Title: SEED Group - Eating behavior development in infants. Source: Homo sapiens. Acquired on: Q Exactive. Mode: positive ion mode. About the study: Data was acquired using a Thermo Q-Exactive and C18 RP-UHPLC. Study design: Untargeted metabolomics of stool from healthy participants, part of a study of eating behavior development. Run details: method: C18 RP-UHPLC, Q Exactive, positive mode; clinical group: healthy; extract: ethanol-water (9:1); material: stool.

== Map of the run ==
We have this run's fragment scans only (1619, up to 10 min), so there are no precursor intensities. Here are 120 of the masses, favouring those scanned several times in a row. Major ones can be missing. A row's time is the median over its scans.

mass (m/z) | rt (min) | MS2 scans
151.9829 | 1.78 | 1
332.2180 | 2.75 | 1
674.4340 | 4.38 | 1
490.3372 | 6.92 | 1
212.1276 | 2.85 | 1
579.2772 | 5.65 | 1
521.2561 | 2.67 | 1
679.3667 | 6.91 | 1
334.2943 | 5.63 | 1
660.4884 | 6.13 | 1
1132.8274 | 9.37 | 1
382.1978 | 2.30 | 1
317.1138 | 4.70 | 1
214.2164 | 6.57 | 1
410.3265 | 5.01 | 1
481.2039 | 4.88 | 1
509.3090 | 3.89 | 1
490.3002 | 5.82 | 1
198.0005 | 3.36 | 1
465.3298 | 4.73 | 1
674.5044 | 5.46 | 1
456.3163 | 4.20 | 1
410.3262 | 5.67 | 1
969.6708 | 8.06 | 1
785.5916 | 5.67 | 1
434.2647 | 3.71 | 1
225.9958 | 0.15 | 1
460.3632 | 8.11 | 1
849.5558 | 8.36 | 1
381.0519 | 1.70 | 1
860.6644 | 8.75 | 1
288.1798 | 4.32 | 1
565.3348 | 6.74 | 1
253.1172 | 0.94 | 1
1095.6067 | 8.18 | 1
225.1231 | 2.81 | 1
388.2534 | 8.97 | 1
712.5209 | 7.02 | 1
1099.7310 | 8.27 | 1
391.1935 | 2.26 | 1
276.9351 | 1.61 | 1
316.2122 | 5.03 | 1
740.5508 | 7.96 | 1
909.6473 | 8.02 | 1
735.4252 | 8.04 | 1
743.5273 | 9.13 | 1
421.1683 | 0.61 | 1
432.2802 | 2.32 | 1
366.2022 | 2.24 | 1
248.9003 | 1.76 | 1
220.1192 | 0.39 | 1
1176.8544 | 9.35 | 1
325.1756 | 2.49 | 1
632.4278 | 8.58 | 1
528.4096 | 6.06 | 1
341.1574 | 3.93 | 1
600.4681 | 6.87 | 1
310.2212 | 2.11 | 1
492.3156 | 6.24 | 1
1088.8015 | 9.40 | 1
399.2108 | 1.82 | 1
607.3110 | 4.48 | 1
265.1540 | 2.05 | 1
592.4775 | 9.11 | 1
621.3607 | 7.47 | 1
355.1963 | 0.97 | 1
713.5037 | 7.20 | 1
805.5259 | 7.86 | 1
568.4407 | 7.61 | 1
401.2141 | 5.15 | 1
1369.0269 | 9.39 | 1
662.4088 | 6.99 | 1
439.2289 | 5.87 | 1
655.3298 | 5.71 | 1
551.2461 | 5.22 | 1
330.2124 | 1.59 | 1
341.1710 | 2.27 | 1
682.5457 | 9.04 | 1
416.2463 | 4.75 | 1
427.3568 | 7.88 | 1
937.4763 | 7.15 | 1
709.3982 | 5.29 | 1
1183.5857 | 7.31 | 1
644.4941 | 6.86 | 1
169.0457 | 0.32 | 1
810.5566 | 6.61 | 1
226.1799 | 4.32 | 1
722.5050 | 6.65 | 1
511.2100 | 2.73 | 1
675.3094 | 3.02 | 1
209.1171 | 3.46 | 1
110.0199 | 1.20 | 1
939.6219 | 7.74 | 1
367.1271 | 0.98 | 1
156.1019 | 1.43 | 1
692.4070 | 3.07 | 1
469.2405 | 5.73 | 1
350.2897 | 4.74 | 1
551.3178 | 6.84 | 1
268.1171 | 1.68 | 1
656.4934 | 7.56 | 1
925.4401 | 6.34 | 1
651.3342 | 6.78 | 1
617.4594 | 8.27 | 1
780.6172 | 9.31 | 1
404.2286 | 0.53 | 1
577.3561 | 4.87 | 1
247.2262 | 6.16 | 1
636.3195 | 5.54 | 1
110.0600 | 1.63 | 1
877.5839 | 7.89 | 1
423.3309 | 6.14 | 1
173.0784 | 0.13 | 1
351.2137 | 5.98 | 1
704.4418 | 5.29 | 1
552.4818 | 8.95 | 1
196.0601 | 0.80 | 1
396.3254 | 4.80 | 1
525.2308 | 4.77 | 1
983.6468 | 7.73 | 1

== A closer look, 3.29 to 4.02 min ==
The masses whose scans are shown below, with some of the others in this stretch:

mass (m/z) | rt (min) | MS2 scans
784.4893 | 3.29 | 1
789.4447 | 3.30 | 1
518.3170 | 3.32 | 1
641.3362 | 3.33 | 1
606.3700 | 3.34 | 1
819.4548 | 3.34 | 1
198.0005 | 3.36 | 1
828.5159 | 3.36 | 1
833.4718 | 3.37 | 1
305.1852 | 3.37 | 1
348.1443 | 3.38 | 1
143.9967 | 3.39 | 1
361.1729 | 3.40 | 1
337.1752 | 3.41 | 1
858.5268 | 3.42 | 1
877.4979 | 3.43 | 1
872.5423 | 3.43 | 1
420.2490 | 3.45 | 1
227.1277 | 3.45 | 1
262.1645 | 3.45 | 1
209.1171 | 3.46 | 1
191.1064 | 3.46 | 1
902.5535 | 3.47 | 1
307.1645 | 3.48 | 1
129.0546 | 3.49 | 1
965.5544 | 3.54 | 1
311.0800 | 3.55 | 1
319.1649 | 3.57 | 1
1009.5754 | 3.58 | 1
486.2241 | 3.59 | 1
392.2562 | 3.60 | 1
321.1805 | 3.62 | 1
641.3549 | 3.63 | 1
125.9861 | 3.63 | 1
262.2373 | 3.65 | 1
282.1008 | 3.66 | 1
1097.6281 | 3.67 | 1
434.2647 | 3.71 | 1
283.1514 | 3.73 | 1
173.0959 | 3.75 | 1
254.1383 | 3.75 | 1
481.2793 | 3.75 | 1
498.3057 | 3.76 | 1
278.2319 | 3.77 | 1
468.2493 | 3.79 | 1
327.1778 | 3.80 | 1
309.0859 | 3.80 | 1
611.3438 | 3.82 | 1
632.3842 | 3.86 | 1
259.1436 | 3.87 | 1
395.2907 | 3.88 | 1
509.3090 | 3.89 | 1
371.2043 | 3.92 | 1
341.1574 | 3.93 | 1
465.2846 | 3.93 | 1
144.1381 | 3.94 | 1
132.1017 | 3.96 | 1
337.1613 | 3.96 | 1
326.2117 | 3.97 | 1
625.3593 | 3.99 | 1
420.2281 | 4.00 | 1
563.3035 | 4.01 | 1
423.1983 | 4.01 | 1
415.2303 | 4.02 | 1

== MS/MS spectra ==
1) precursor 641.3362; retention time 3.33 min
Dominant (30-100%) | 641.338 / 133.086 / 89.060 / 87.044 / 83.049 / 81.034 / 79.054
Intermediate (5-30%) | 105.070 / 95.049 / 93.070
Small ions: 89.060 C4H9O2+, 87.044 C4H7O2+, 83.049 C5H7O+, 81.034 C5H5O+, 79.054 C6H7+. Commonly read as 89.060 (polyethylene glycol unit), though other structures fit. No formula scored well. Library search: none.

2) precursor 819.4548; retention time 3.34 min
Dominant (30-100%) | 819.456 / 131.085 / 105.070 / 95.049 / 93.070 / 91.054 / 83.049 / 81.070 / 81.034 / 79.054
C35H72NaO19+; most likely C35H72O19 as [M+Na]+. No structure assigned. Another ion of the same compound would help confirm this. Estimated probability 0.72.

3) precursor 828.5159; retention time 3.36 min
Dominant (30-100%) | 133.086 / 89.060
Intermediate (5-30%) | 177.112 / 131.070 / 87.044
[M+NH4]+ of C36H74O19, probably OCCOCCOCCOCCOCCOCCOCCOCCOCCOCCOCCOCCOCCOCCOCCOCCOCCOCCO. Estimated probability 0.70. Class: Organooxygen compounds.
Candidates for C36H74O19 [M+NH4]+, with the chance of each: 70% OCCOCCOCCOCCOCCOCCOCCOCCOCCOCCOCCOCCOCCOCCOCCOCCOCCOCCO | 30% something else

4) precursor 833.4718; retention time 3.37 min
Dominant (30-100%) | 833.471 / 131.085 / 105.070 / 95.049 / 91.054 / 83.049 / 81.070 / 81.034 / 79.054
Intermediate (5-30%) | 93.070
Elutes with scan 3, and the two masses fit one molecule, C36H74O19, as [M+NH4]+ there and [M+Na]+ here. Tentatively OCCOCCOCCOCCOCCOCCOCCOCCOCCOCCOCCOCCOCCOCCOCCOCCOCCOCCO (C36H74O19, [M+Na]+). Estimated probability 0.64. Class: Organooxygen compounds. Another ion of the same compound would help confirm this.

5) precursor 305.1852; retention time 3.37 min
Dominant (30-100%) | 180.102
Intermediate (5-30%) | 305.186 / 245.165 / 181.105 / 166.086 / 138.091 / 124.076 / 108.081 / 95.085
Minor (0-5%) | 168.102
Fragment formulas: 245.165 C15H21N2O+, 180.102 C10H14NO2+, 166.086 C9H12NO2+, 138.091 C8H12NO+. Ion formula C17H25N2O3+; adduct and structure open. Estimated probability 0.98.

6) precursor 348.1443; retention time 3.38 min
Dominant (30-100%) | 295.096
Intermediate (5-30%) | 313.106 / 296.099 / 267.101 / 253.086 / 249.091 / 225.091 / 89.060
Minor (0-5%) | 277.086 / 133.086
Fragment formulas: 313.106 C18H17O5+, 295.096 C18H15O4+, 267.101 C17H15O3+, 253.086 C16H13O3+, 249.091 C17H13O2+, 89.060 C4H9O2+. C18H22NO6+; most likely C18H18O6 as [M+NH4]+. No structure assigned. Estimated probability 0.95.

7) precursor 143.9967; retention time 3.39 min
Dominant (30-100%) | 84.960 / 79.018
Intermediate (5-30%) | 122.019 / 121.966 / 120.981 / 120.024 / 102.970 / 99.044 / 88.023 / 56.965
Likely inorganic or metal-containing ion. A better scan would help confirm this. Estimated probability 0.78.

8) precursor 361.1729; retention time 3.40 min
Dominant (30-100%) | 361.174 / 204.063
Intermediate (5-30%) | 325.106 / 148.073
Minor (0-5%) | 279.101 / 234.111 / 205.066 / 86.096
Best ion formula, uncertain: C17H26N2NaO5+. Another ion of the same compound would help confirm this. Estimated probability 0.69.

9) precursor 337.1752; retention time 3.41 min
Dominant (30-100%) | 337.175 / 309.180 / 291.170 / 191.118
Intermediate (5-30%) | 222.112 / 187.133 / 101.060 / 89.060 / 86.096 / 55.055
Losses from the precursor: CO to 309.180, CH2O2 to 291.170, C6H10O4 to 191.118. C17H25N2O5+; most likely C17H24N2O5 as [M+H]+. No structure assigned. A better scan would help confirm this. Estimated probability 0.76.

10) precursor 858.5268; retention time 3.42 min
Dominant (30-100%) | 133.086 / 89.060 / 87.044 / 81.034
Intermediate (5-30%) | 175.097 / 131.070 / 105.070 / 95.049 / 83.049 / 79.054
Small ions: 89.060 C4H9O2+, 87.044 C4H7O2+, 83.049 C5H7O+, 81.034 C5H5O+, 79.054 C6H7+. Commonly read as 89.060 (polyethylene glycol unit), though other structures fit. No formula scored well. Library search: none.

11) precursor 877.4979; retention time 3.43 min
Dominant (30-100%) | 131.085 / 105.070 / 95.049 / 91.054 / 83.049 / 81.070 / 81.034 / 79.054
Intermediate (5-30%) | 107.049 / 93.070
C40H77O20+; most likely C20H38O10 as [2M+H]+. No structure assigned. Another ion of the same compound would help confirm this. Estimated probability 0.76.

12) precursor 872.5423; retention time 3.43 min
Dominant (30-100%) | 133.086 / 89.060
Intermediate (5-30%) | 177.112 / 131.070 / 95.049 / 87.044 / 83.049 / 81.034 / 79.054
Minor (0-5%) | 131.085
Peaks explained: 177.112 C8H17O4+, 131.070 C6H11O3+, 89.060 C4H9O2+, 87.044 C4H7O2+, 81.034 C5H5O+, 79.054 C6H7+. [M+NH4]+ of C38H78O20, probably OCCOCCOCCOCCOCCOCCOCCOCCOCCOCCOCCOCCOCCOCCOCCOCCOCCOCCOCCO. Estimated probability 0.70. Class: Organooxygen compounds.
Candidates for C38H78O20 [M+NH4]+, with the chance of each: 70% OCCOCCOCCOCCOCCOCCOCCOCCOCCOCCOCCOCCOCCOCCOCCOCCOCCOCCOCCO | 30% something else

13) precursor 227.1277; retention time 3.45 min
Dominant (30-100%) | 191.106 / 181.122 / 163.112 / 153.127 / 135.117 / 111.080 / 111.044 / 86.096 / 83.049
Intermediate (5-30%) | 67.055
Losses from the precursor: 2 H2O to 191.106, CH2O2 to 181.122, CH2O2 + H2O to 163.112, C2H2O3 to 153.127. Small ions: 153.127 C10H17O+, 135.117 C10H15+, 86.096 C5H12N+, 83.049 C5H7O+, 67.055 C5H7+. Commonly read as 86.096 (leucine or isoleucine immonium), though other structures fit. No formula scored well. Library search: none.

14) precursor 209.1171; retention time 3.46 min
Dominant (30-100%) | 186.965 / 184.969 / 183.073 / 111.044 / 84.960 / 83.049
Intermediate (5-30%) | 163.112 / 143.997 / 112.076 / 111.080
Losses from the precursor: CH2O2 to 163.112. Fragment formulas: 111.044 C6H7O2+, 83.049 C5H7O+. Ion formula C12H17O3+; adduct and structure open. Possibly formed in the source. Some main peaks are unassigned, so the spectrum may be mixed.

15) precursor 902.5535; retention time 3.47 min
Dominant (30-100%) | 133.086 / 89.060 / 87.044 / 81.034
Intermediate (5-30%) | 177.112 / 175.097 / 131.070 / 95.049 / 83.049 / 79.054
Small ions: 131.070 C6H11O3+, 89.060 C4H9O2+, 87.044 C4H7O2+, 81.034 C5H5O+, 79.054 C6H7+. Commonly read as 89.060 (polyethylene glycol unit), though other structures fit. No formula scored well. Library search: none.

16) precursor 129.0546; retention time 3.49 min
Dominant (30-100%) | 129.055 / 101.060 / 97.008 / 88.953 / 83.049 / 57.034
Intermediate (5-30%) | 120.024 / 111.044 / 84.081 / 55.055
Losses from the precursor: H2O to 111.044, CO to 101.060, CH2O2 to 83.049, C2H2O3 to 55.055. Small ions: 83.049 C5H7O+, 57.034 C3H5O+, 55.055 C4H7+. No formula scored well. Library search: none.

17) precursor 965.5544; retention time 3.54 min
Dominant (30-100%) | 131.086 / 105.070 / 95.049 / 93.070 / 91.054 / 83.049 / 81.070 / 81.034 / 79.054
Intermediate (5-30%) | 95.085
C44H85O22+; most likely C22H42O11 as [2M+H]+. No structure assigned. Another ion of the same compound would help confirm this. Estimated probability 0.76.

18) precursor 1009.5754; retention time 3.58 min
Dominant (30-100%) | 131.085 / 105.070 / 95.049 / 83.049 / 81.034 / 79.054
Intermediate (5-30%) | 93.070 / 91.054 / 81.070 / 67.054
Tentatively OCCOCCOCCOCCOCCOCCOCCOCCOCCOCCOCCOCCOCCOCCOCCOCCOCCOCCOCCOCCOCCOCCO (C44H90O23, [M+Na]+). Another ion of the same compound would help confirm this. Estimated probability 0.65.

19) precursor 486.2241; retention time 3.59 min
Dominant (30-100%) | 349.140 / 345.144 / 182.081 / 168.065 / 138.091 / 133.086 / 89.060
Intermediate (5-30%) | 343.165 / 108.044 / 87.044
Formula candidates: C23H37NO8P+, score 0.55. Assuming C23H37NO8P+: assigned product ions: 349.140 C15H26O7P+, 345.144 C16H26O6P+, 182.081 C9H12NO3+, 168.065 C8H10NO3+, 138.091 C8H12NO+, 89.060 C4H9O2+. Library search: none.

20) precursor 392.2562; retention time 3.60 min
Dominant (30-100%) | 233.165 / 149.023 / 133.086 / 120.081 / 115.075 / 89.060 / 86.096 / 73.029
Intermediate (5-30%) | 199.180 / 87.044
C21H34N3O4+; most likely C21H33N3O4 as [M+H]+. No structure assigned. A better scan would help confirm this. Estimated probability 0.70.
Candidates for C21H33N3O4 [M+H]+, with the chance of each: 6% Ile-Phe-Ile, CCC(C)C(N)C(=O)NC(Cc1ccccc1)C(=O)NC(C(=O)O)C(C)CC | 4% Leu-Phe-Ile, CCC(C)C(NC(=O)C(Cc1ccccc1)NC(=O)C(N)CC(C)C)C(=O)O | 3% Leu-Phe-Leu, CC(C)CC(N)C(=O)NC(Cc1ccccc1)C(=O)NC(CC(C)C)C(=O)O | 87% something else

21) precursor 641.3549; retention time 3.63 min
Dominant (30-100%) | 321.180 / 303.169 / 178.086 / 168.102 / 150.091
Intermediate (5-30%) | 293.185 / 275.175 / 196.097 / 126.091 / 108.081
Best ion formula, uncertain: C34H49N4O8+. Another ion of the same compound would help confirm this. Estimated probability 0.65.

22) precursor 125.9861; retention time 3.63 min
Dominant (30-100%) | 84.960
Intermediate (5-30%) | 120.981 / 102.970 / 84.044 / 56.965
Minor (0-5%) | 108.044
Reads as calcium adduct ion (CaC3H4NO2+). Estimated probability 0.65.

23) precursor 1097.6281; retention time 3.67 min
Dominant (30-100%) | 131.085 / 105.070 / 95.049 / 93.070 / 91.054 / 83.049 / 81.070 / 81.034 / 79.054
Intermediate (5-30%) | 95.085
Tentatively OCCOCCOCCOCCOCCOCCOCCOCCOCCOCCOCCOCCOCCOCCOCCOCCOCCOCCOCCOCCOCCOCCOCCOCCO (C48H98O25, [M+Na]+). Another ion of the same compound would help confirm this. Estimated probability 0.62.

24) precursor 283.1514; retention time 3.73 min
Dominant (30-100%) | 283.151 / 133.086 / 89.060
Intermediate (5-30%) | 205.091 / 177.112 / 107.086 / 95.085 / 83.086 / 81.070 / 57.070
Best ion formula, uncertain: C13H24NaO5+. Another ion of the same compound would help confirm this. Estimated probability 0.76.

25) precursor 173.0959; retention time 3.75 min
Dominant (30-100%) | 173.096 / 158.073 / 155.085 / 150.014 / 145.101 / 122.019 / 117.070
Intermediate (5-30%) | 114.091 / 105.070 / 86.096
Losses from the precursor: H2O to 155.085, CO to 145.101. Small ions: 155.085 C12H11+, 145.101 C11H13+, 117.070 C9H9+, 105.070 C8H9+. No formula scored well. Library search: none.

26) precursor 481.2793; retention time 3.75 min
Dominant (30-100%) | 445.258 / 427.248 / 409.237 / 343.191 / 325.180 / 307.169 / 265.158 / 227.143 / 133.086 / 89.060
Losses from the precursor: 2 H2O to 445.258, 3 H2O to 427.248. Best ion formula, uncertain: C26H41O8+. A better scan would help confirm this. Estimated probability 0.73.

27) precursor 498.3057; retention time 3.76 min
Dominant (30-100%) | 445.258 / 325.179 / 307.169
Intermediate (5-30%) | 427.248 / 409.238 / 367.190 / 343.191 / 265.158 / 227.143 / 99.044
Peaks explained: 445.258 C26H37O6+, 427.248 C26H35O5+, 409.238 C26H33O4+, 367.190 C23H27O4+, 265.158 C19H21O+, 227.143 C16H19O+. C26H44NO8+; most likely C26H40O8 as [M+NH4]+. No structure assigned. Estimated probability 0.80.

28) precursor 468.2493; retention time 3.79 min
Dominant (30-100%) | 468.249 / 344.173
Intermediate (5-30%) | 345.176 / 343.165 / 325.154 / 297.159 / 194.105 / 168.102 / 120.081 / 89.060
Best ion formula, uncertain: C26H34N3O5+. A better scan would help confirm this. Estimated probability 0.74.

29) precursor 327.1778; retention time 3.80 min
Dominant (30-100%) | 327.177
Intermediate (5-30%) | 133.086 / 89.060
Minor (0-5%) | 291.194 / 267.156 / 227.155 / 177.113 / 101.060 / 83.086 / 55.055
Fragment formulas: 101.060 C5H9O2+, 89.060 C4H9O2+, 55.055 C4H7+. C15H28NaO6+; most likely C15H28O6 as [M+Na]+. No structure assigned. Estimated probability 0.79.

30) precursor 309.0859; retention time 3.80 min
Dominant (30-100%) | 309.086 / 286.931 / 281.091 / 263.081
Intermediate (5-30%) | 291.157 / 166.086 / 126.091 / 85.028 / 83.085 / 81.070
Losses from the precursor: CO to 281.091, CH2O2 to 263.081. Best ion formula, uncertain: C17H13N2O4+. A better scan would help confirm this. Estimated probability 0.70.
Candidates for C17H12N2O4 [M+H]+, with the chance of each: 47% Flazin, O=C(O)c1cc2c([nH]c3ccccc32)c(-c2ccc(CO)o2)n1 | 53% something else

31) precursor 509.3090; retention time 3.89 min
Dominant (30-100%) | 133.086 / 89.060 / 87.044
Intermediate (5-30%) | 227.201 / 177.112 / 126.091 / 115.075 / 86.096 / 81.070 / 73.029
Small ions: 115.075 C6H11O2+, 89.060 C4H9O2+, 87.044 C4H7O2+, 81.070 C6H9+, 73.029 C3H5O2+. Commonly read as 89.060 (polyethylene glycol unit), though other structures fit. No formula scored well. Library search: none.

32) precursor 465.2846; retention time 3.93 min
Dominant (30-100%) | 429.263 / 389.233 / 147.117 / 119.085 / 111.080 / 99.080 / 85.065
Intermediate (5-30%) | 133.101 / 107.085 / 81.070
Assigned product ions: 389.233 C23H33O5+, 119.085 C9H11+, 111.080 C7H11O+, 85.065 C5H9O+. Ion formula C26H41O7+; adduct and structure open. Estimated probability 0.99.

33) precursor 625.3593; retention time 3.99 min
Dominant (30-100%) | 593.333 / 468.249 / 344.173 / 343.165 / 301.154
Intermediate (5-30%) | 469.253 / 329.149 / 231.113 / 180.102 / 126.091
Fragment formulas: 593.333 C33H45N4O6+, 468.249 C26H34N3O5+, 343.165 C19H23N2O4+. C34H49N4O7+; most likely C34H48N4O7 as [M+H]+. No structure assigned. Estimated probability 0.97. Class: Tetrapyrroles and derivatives.

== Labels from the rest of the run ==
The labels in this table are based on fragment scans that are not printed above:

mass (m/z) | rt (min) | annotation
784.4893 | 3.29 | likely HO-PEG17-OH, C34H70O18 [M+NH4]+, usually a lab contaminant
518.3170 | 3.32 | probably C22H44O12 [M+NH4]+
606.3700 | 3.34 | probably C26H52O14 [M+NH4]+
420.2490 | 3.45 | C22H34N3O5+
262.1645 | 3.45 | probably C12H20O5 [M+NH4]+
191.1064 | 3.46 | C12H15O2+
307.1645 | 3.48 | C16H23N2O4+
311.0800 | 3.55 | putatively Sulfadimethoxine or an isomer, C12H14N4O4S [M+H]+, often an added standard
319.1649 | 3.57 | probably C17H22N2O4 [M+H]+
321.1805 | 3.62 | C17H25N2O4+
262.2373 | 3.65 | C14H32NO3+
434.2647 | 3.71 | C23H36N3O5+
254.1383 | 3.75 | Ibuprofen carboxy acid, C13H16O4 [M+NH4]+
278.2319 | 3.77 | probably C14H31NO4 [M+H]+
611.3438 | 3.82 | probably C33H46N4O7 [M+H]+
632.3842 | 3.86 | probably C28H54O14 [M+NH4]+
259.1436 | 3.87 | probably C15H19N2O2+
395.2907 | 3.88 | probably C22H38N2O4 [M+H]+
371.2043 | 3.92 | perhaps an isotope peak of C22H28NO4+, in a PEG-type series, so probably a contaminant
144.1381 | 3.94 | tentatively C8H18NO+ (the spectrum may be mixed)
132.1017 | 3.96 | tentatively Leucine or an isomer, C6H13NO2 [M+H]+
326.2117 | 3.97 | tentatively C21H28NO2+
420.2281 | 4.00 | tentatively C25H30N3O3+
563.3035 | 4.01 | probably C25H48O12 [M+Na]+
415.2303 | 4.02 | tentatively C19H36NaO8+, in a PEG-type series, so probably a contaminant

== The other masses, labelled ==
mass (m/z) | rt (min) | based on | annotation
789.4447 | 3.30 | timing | probably [M+Na]+ of the molecule that gives 784.4893 (likely HO-PEG17-OH), usually a lab contaminant
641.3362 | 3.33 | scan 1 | unknown
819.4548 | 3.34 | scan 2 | probably C35H72O19 [M+Na]+, in a PEG-type series, so probably a contaminant
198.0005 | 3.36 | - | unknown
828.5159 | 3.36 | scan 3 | likely OCCOCCOCCOCCOCCOCCOCCOCCOCCOCCOCCOCCOCCOCCOCCOCCOCCOCCO, C36H74O19 [M+NH4]+, usually a lab contaminant
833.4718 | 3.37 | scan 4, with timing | probably [M+Na]+ of the molecule that gives 828.5159 (C36H74O19), usually a lab contaminant
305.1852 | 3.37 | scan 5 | C17H25N2O3+
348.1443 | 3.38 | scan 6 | probably C18H18O6 [M+NH4]+
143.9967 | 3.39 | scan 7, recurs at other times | probably an inorganic or metal-containing ion (perhaps background, or a peak's tail)
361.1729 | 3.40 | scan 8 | tentatively C17H26N2NaO5+
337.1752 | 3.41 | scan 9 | probably C17H24N2O5 [M+H]+
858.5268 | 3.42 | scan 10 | unknown
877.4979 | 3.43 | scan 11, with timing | probably C20H38O10 [2M+H]+, though it may just be [M+Na]+ of the molecule that gives 872.5423 (C38H78O20), usually a lab contaminant
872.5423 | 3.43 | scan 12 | likely OCCOCCOCCOCCOCCOCCOCCOCCOCCOCCOCCOCCOCCOCCOCCOCCOCCOCCOCCO, C38H78O20 [M+NH4]+, usually a lab contaminant
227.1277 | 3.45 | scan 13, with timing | probably [M+H-H2O]+ of the molecule that gives 262.1645 (C12H20O5)
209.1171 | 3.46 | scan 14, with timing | probably [M+H-2H2O]+ of the molecule that gives 262.1645 (C12H20O5)
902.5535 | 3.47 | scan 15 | unknown
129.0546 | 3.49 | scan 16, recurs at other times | unknown (perhaps background, or a peak's tail)
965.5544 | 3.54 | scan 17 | probably C22H42O11 [2M+H]+
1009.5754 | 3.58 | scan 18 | tentatively OCCOCCOCCOCCOCCOCCOCCOCCOCCOCCOCCOCCOCCOCCOCCOCCOCCOCCOCCOCCOCCOCCO, C44H90O23 [M+Na]+, usually a lab contaminant
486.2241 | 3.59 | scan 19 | unknown
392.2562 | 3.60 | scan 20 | probably C21H33N3O4 [M+H]+
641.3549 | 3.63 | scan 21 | tentatively C34H49N4O8+
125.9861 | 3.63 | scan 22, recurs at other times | probably a calcium adduct ion (perhaps background, or a peak's tail)
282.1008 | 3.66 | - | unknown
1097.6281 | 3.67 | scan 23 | tentatively OCCOCCOCCOCCOCCOCCOCCOCCOCCOCCOCCOCCOCCOCCOCCOCCOCCOCCOCCOCCOCCOCCOCCOCCO, C48H98O25 [M+Na]+, usually a lab contaminant
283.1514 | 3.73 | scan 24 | tentatively C13H24NaO5+, in a PEG-type series, so probably a contaminant
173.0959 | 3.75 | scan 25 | unknown
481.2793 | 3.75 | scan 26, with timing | probably [M+H]+ of the molecule that gives 498.3057 (C26H40O8)
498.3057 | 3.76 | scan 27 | probably C26H40O8 [M+NH4]+
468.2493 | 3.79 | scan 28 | tentatively C26H34N3O5+
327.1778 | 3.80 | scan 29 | probably C15H28O6 [M+Na]+, in a PEG-type series, so probably a contaminant
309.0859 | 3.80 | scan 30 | tentatively C17H13N2O4+
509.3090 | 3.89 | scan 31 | unknown
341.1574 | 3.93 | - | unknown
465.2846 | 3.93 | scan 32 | C26H41O7+
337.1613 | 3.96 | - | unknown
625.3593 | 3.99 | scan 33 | probably C34H48N4O7 [M+H]+
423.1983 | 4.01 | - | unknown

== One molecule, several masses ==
- At 3.29 min, 2 masses probably come from one molecule, likely HO-PEG17-OH (C34H70O18), usually a lab contaminant: 784.4893 [M+NH4]+ and 789.4447 [M+Na]+.
- At 3.36 min, 2 masses probably come from one molecule, likely OCCOCCOCCOCCOCCOCCOCCOCCOCCOCCOCCOCCOCCOCCOCCOCCOCCOCCO (C36H74O19), usually a lab contaminant: 828.5159 [M+NH4]+ and 833.4718 [M+Na]+.
- At 3.45 min, 3 masses probably come from one molecule, C12H20O5: 262.1645 [M+NH4]+, 227.1277 [M+H-H2O]+ and 209.1171 [M+H-2H2O]+.
- At 3.76 min, 2 masses probably come from one molecule, C26H40O8: 498.3057 [M+NH4]+ and 481.2793 [M+H]+.